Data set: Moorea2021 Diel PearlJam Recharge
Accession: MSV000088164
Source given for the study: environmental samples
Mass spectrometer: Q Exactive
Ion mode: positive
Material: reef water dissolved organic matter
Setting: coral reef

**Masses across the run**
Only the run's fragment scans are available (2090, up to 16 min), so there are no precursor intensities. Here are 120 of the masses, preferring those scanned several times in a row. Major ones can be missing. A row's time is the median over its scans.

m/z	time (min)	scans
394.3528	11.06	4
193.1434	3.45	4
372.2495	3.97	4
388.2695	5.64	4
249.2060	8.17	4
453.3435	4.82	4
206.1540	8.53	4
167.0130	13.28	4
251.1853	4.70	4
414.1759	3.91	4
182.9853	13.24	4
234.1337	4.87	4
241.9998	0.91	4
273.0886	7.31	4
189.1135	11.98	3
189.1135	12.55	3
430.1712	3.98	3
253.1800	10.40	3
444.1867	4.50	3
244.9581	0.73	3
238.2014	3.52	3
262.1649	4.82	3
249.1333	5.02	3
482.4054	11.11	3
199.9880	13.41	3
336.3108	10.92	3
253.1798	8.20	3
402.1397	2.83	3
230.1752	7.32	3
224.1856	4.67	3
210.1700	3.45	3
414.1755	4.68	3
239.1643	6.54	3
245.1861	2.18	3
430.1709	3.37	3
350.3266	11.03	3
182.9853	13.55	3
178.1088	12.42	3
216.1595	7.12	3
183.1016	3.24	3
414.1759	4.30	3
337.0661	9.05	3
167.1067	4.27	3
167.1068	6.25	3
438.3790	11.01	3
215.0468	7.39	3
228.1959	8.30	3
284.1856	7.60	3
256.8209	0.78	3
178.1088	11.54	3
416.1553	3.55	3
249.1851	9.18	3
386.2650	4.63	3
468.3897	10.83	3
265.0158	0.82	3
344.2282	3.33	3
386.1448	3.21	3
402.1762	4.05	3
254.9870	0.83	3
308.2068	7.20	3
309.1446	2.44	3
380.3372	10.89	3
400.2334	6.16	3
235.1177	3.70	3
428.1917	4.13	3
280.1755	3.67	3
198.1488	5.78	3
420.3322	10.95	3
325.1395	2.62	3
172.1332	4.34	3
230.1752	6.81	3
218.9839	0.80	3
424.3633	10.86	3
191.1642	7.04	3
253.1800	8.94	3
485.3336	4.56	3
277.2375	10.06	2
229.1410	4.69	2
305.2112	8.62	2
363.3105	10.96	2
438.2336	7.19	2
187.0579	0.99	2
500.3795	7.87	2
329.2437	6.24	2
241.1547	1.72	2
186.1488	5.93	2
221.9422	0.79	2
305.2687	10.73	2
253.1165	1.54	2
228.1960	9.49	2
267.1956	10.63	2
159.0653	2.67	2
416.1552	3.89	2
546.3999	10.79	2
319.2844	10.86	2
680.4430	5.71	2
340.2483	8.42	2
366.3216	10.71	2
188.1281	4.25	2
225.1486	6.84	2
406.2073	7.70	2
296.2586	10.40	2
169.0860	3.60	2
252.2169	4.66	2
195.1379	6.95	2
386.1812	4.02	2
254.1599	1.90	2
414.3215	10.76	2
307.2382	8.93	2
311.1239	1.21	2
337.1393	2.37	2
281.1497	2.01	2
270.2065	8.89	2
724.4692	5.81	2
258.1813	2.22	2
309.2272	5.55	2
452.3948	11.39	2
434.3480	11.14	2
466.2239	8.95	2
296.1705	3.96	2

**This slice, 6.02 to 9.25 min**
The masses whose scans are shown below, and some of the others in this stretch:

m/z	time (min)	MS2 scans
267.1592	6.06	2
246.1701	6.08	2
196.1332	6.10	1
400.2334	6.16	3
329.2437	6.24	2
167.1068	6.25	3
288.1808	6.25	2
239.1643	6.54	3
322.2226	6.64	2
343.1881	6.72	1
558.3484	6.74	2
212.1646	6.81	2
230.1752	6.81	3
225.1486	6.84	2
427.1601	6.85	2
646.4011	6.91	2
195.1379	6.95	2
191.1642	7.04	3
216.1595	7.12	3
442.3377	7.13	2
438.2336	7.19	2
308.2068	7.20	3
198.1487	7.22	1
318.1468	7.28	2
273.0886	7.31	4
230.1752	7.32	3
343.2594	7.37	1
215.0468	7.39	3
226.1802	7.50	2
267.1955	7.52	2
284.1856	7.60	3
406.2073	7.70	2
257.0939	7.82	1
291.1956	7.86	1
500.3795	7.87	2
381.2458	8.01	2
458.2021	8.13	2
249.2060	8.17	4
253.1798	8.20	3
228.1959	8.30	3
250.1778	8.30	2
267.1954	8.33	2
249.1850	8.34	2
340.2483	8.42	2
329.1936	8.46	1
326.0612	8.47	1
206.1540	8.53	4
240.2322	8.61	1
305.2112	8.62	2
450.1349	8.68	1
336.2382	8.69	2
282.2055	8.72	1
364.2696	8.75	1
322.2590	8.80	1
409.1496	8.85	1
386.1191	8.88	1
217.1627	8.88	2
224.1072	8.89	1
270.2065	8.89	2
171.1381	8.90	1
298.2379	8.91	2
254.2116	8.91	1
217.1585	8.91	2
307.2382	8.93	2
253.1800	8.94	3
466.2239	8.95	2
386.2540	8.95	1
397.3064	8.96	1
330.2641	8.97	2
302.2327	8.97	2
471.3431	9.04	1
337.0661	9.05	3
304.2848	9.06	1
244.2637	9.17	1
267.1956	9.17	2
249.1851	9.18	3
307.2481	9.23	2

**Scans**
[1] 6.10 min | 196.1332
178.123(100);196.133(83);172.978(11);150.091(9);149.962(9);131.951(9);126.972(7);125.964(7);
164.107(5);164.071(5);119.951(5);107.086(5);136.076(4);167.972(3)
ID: Composition C11H18NO2+; not identified further. This scan alone may not settle the call.
Fragment ions: 196.133: C11H18NO2+ (precursor); 178.123: C11H16NO+; 164.107: C10H14NO+; 150.091: C9H12NO+; 107.086: C8H11+

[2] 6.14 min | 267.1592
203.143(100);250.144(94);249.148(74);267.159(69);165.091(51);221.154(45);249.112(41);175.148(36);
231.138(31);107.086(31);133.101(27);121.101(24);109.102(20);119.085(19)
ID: Likely formula C15H22O4 ([M+H]+, ion C15H23O4+).
Fragment ions: 267.159: C15H23O4+ (precursor); 249.148: C15H21O3+; 231.138: C15H19O2+; 221.154: C14H21O2+; 203.143: C14H19O+; 175.148: C13H19+; 165.091: C10H13O2+; 133.101: C10H13+; 121.101: C9H13+; 119.085: C9H11+; 109.102: C8H13+; 107.086: C8H11+

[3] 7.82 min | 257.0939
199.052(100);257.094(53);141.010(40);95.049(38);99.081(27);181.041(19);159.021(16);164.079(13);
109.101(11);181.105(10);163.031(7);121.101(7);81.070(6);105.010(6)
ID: Best ion formula, uncertain: C14H18KO2+. This ion alone may not settle the call.
Fragment ions: 257.094: C14H18KO2+ (precursor); 199.052: C11H12KO+; 181.041: C11H10K+; 159.021: C8H8KO+; 141.010: C8H6K+; 121.101: C9H13+; 109.101: C8H13+; 105.010: C5H6K+; 99.081: C6H11O+; 95.049: C6H7O+; 81.070: C6H9+

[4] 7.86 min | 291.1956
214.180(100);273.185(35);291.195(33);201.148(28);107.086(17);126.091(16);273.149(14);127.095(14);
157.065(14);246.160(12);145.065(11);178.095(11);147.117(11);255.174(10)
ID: Likely formula C18H26O3 ([M+H]+, ion C18H27O3+).

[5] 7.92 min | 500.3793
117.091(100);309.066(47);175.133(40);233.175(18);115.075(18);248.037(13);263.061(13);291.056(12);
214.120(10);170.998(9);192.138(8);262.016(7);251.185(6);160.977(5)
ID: Likely PPG (8), CC(O)COC(C)COC(C)COC(C)COC(C)COC(C)COC(C)COC(C)CO or a close isomer (C24H50O9, [M+NH4]+).
Fragment ions: 251.185: C12H27O5+; 233.175: C12H25O4+; 192.138: C12H18NO+; 175.133: C9H19O3+; 117.091: C6H13O2+; 115.075: C6H11O2+
Candidates for C24H50O9 [M+NH4]+, with the chance of each: PPG (8), CC(O)COC(C)COC(C)COC(C)COC(C)COC(C)COC(C)COC(C)CO, p=0.39; something else, p=0.61

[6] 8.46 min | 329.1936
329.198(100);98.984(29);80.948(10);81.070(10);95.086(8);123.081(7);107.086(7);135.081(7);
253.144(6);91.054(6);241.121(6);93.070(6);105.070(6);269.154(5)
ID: By mass alone: 135.081 C9H11O+, 123.081 C8H11O+, 107.086 C8H11+, 105.070 C8H9+, 95.086 C7H11+, 93.070 C7H9+, 91.054 C7H7+, 81.070 C6H9+.

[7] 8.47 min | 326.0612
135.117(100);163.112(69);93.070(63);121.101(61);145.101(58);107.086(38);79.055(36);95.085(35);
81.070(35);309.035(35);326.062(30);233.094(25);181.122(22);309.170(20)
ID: Precursor loses NH3 to 309.035. By mass alone: 121.101 C9H13+, 107.086 C8H11+, 95.085 C7H11+, 93.070 C7H9+, 81.070 C6H9+, 79.055 C6H7+. Ranked ion formulas (unconfirmed): C15H17ClNO3S+, score 0.48.

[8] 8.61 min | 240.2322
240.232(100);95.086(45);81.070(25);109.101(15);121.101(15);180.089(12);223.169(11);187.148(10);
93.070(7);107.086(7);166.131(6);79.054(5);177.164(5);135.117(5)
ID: Composition C15H30NO+; not identified further.
Fragment ions: 240.232: C15H30NO+ (precursor); 177.164: C13H21+; 121.101: C9H13+; 109.101: C8H13+; 107.086: C8H11+; 95.086: C7H11+; 93.070: C7H9+; 81.070: C6H9+; 79.054: C6H7+

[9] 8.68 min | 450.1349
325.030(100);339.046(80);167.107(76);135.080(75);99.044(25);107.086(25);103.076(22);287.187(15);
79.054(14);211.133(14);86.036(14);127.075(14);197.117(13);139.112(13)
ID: By mass alone: 167.107 C10H15O2+, 139.112 C9H15O+, 135.080 C9H11O+, 127.075 C7H11O2+, 107.086 C8H11+, 103.076 C5H11O2+, 99.044 C5H7O2+, 79.054 C6H7+.

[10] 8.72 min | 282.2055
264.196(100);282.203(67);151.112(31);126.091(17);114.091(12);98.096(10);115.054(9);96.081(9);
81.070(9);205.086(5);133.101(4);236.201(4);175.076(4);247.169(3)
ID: Precursor loses H2O to 264.196. By mass alone: 151.112 C10H15O+, 126.091 C7H12NO+, 114.091 C6H12NO+, 98.096 C6H12N+, 96.081 C6H10N+, 81.070 C6H9+. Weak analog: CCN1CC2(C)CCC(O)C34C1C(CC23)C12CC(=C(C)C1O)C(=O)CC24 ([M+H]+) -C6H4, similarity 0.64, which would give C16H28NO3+.

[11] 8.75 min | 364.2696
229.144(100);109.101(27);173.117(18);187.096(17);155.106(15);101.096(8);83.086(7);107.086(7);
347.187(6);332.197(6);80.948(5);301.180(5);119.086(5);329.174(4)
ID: Likely formula C18H34O6 ([M+NH4]+, ion C18H38NO6+). Some main peaks are unassigned, so the spectrum may be mixed.

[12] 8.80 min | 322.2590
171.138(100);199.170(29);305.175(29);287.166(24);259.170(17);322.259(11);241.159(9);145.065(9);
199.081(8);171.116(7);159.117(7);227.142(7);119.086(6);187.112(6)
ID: [M+NH4]+ of C16H32O5; best candidate, uncertain: 2-[2-(2-ethoxyethoxy)ethoxy]ethyl octanoate, CCCCCCCC(=O)OCCOCCOCCOCC. Likely class: Fatty Acyls.
Fragment ions: 322.259: C16H36NO5+ (precursor); 171.138: C10H19O2+; 159.117: C12H15+; 119.086: C9H11+
Candidates for C16H32O5 [M+NH4]+, with the chance of each: 2-[2-(2-ethoxyethoxy)ethoxy]ethyl octanoate, CCCCCCCC(=O)OCCOCCOCCOCC, p=0.58; 2-[2-(2-ethoxyethoxy)ethoxy]ethyl 2-ethylhexanoate, CCCCC(CC)C(=O)OCCOCCOCCOCC, p=0.07; 2-[2-(2-hydroxyethoxy)ethoxy]ethyl decanoate, CCCCCCCCCC(=O)OCCOCCOCCO, p=0.04; something else, p=0.31

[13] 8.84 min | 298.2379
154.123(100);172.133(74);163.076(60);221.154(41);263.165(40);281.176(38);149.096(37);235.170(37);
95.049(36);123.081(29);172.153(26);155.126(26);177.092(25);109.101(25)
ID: Composition C17H32NO3+; not identified further.
Fragment ions: 235.170: C15H23O2+; 221.154: C14H21O2+; 172.133: C9H18NO2+; 163.076: C10H11O2+; 154.123: C9H16NO+; 149.096: C10H13O+; 123.081: C8H11O+; 109.101: C8H13+; 95.049: C6H7O+

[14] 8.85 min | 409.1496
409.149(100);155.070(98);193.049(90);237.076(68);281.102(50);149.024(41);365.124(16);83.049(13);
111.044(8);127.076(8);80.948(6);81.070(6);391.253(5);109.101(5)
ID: Tentatively O=C1CCCCC(=O)OCCOC(=O)c2ccccc2C(=O)OCCOCCO1 or a related isomer (C20H24O9, [M+H]+). Likely class: Carboxylic acids and derivatives.
Fragment ions: 409.149: C20H25O9+ (precursor); 365.124: C18H21O8+; 281.102: C14H17O6+; 237.076: C12H13O5+; 193.049: C10H9O4+; 155.070: C8H11O3+; 149.024: C8H5O3+; 127.076: C7H11O2+; 111.044: C6H7O2+; 109.101: C8H13+; 83.049: C5H7O+; 81.070: C6H9+
Candidates for C20H24O9 [M+H]+, with the chance of each: O=C1CCCCC(=O)OCCOC(=O)c2ccccc2C(=O)OCCOCCO1, p=0.13; O=C1CCCCC(=O)OCCOC(=O)c2cccc(c2)C(=O)OCCOCCO1, p=0.11; something else, p=0.76

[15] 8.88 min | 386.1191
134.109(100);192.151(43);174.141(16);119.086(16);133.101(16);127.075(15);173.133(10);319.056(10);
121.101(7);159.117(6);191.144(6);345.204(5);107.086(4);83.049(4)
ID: By mass alone: 173.133 C13H17+, 159.117 C12H15+, 133.101 C10H13+, 127.075 C7H11O2+, 121.101 C9H13+, 119.086 C9H11+. Ranked ion formulas (unconfirmed): C15H20N3O9+, score 0.33.

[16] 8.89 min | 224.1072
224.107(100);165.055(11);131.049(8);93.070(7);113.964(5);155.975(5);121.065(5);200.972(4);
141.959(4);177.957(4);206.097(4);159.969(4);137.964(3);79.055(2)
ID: Best ion formula, uncertain: C15H14NO+.

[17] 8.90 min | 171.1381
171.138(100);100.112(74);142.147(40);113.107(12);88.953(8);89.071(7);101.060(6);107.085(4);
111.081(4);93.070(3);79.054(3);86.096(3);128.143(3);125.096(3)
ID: Likely formula C10H18O2 ([M+H]+, ion C10H19O2+). Some main peaks are unassigned, so the spectrum may be mixed.

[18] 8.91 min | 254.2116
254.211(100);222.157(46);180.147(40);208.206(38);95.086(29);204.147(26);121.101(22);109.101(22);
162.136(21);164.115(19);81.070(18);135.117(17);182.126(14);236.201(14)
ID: Best ion formula, uncertain: C15H28NO2+.
Fragment ions: 254.211: C15H28NO2+ (precursor); 236.201: C15H26NO+; 208.206: C14H26N+; 135.117: C10H15+; 121.101: C9H13+; 109.101: C8H13+; 95.086: C7H11+; 81.070: C6H9+

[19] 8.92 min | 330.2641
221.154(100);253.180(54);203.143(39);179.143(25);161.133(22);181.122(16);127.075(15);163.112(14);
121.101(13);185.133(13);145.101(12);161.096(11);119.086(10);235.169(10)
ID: Best ion formula, uncertain: C18H36NO4+.
Fragment ions: 253.180: C15H25O3+; 235.169: C15H23O2+; 181.122: C11H17O2+; 179.143: C12H19O+; 163.112: C11H15O+; 161.133: C12H17+; 161.096: C11H13O+; 145.101: C11H13+; 127.075: C7H11O2+; 121.101: C9H13+; 119.086: C9H11+

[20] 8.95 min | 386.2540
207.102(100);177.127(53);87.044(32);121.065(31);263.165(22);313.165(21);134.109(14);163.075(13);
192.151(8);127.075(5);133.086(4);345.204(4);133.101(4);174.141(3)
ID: Likely Cc1cc(CCC(=O)OCCOCCOCCO)cc(C(C)(C)C)c1O (C20H32O6, [M+NH4]+).
Fragment ions: 313.165: C16H25O6+ from *c1cc(CCC(=O)OCCOCCOCCO)cc(C)c1O; 207.102: C12H15O3+; 177.127: C12H17O+ from *Cc1cc(C)c(O)c(C(C)(C)C)c1; 163.075: C10H11O2+; 134.109: C10H14+•; 133.086: C6H13O3+ from *CCOCCOCCO; 127.075: C7H11O2+; 121.065: C8H9O+; 87.044: C4H7O2+
Candidates for C20H32O6 [M+NH4]+, with the chance of each: Cc1cc(CCC(=O)OCCOCCOCCO)cc(C(C)(C)C)c1O, p=0.78; something else, p=0.22

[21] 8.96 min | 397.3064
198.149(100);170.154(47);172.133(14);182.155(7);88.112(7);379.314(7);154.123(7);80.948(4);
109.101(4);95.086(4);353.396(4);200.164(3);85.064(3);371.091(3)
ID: Likely formula C22H40N2O4 ([M+H]+, ion C22H41N2O4+).
Fragment ions: 198.149: C11H20NO2+; 182.155: C11H20NO+; 172.133: C9H18NO2+; 170.154: C10H20NO+; 154.123: C9H16NO+; 109.101: C8H13+; 95.086: C7H11+; 88.112: C5H14N+
Candidates for C22H40N2O4 [M+H]+, with the chance of each: CC(C)NC(CCC(=O)NC(CCC(=O)C(C)C)C(=O)C(C)C)C(=O)C(C)C, p=0.21; something else, p=0.79

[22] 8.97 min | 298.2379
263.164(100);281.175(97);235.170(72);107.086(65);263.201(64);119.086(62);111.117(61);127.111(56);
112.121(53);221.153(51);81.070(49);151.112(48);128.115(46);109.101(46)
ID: Best ion formula, uncertain: C17H32NO3+.
Fragment ions: 263.201: C17H27O2+; 235.170: C15H23O2+; 221.153: C14H21O2+; 151.112: C10H15O+; 127.111: C8H15O+; 119.086: C9H11+; 111.117: C8H15+; 109.101: C8H13+; 107.086: C8H11+; 81.070: C6H9+

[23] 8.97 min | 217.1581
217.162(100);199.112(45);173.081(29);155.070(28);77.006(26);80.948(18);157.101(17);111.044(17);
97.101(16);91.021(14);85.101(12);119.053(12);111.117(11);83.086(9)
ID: By mass alone: 157.101 C12H13+, 111.117 C8H15+, 97.101 C7H13+, 85.101 C6H13+, 83.086 C6H11+.

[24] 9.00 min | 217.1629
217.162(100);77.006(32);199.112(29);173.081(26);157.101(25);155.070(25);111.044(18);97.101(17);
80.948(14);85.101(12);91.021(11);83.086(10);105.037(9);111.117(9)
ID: Best ion formula, uncertain: C12H25OS+. The call may need more than this one scan.

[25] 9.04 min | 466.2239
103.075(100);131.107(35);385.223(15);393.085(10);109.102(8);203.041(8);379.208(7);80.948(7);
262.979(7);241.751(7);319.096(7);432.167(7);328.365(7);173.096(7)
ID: By mass alone: 131.107 C7H15O2+, 109.102 C8H13+, 103.075 C5H11O2+.

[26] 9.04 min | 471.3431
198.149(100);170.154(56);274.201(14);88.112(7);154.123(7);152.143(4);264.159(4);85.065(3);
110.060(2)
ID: Best ion formula, uncertain: C25H47N2O6+. This ion alone may not settle the call.
Fragment ions: 274.201: C14H28NO4+; 198.149: C11H20NO2+; 170.154: C10H20NO+; 154.123: C9H16NO+; 152.143: C10H18N+; 88.112: C5H14N+

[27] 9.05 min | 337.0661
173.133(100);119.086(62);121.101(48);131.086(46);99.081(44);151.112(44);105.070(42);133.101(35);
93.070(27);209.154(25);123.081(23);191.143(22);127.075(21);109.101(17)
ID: By mass alone: 133.101 C10H13+, 131.086 C10H11+, 127.075 C7H11O2+, 123.081 C8H11O+, 121.101 C9H13+, 119.086 C9H11+, 109.101 C8H13+, 105.070 C8H9+, 99.081 C6H11O+, 93.070 C7H9+.

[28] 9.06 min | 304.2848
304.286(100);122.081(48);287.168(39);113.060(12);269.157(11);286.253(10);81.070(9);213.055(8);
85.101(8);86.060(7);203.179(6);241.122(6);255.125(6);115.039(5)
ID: Best ion formula, uncertain: C17H38NO3+.

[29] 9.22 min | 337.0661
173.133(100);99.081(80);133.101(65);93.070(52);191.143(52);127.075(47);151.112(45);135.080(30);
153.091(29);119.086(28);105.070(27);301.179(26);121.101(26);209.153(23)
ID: By mass alone: 135.080 C9H11O+, 133.101 C10H13+, 127.075 C7H11O2+, 121.101 C9H13+, 119.086 C9H11+, 105.070 C8H9+, 99.081 C6H11O+, 93.070 C7H9+.

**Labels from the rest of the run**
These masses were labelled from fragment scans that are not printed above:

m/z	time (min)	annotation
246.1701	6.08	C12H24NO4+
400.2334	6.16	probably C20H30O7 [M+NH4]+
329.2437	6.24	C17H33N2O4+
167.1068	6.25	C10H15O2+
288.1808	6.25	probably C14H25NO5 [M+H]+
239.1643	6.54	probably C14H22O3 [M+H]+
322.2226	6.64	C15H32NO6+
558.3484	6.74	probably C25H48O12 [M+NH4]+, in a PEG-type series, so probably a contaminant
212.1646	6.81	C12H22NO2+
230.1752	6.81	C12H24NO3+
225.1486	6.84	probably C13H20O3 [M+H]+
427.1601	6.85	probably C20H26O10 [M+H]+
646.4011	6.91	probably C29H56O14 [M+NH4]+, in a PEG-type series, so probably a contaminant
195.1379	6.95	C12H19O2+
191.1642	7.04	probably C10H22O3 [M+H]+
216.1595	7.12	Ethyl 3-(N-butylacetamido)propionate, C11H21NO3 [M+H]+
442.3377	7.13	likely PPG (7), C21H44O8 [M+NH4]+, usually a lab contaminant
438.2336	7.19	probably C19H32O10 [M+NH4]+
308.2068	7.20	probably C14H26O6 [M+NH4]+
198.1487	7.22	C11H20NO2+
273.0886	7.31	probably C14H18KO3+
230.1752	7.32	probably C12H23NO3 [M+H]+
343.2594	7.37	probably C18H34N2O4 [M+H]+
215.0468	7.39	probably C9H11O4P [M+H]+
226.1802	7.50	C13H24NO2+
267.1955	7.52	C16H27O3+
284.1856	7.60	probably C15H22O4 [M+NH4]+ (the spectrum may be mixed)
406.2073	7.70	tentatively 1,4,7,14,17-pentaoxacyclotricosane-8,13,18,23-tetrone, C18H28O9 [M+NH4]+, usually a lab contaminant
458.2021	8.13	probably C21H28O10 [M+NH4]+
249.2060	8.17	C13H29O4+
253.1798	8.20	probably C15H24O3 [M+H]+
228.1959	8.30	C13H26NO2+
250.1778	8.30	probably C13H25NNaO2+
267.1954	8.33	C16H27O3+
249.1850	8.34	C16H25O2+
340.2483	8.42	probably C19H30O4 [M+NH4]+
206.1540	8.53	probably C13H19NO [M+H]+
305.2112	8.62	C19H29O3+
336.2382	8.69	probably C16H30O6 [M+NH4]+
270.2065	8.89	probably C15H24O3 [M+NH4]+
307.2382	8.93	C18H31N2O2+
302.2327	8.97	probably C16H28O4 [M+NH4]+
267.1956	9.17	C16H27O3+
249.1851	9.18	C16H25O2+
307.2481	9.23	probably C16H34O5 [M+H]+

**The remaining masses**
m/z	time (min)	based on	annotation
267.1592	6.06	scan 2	probably C15H22O4 [M+H]+
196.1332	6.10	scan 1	probably C11H18NO2+
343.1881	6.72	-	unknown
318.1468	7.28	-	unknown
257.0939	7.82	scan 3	tentatively C14H18KO2+
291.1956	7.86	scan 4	probably C18H26O3 [M+H]+
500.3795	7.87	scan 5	likely PPG (8) or an isomer, C24H50O9 [M+NH4]+, usually a lab contaminant
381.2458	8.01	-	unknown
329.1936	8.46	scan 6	unknown
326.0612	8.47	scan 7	unknown
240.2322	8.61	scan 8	C15H30NO+
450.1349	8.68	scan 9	unknown
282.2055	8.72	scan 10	unknown
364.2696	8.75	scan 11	probably C18H34O6 [M+NH4]+ (the spectrum may be mixed)
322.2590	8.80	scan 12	tentatively 2-[2-(2-ethoxyethoxy)ethoxy]ethyl octanoate, C16H32O5 [M+NH4]+, usually a lab contaminant
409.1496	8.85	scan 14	tentatively O=C1CCCCC(=O)OCCOC(=O)c2ccccc2C(=O)OCCOCCO1 or an isomer, C20H24O9 [M+H]+, usually a lab contaminant
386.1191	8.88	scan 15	unknown
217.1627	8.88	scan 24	tentatively C12H25OS+
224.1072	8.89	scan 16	tentatively C15H14NO+
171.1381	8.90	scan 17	probably C10H18O2 [M+H]+ (the spectrum may be mixed)
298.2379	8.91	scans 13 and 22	C17H32NO3+
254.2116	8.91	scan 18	tentatively C15H28NO2+
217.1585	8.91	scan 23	unknown
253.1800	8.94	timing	probably [M+H]+ of the molecule that gives 270.2065 (C15H24O3)
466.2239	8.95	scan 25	unknown
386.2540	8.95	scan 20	likely Cc1cc(CCC(=O)OCCOCCOCCO)cc(C(C)(C)C)c1O, C20H32O6 [M+NH4]+, usually a lab contaminant
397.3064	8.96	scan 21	probably C22H40N2O4 [M+H]+
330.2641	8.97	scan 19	tentatively C18H36NO4+
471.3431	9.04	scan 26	tentatively C25H47N2O6+
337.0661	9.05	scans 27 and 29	unknown
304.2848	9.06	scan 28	tentatively C17H38NO3+
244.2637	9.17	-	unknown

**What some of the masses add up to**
- At 8.89 min, 2 masses probably come from one molecule, C15H24O3: 270.2065 [M+NH4]+ and 253.1800 [M+H]+.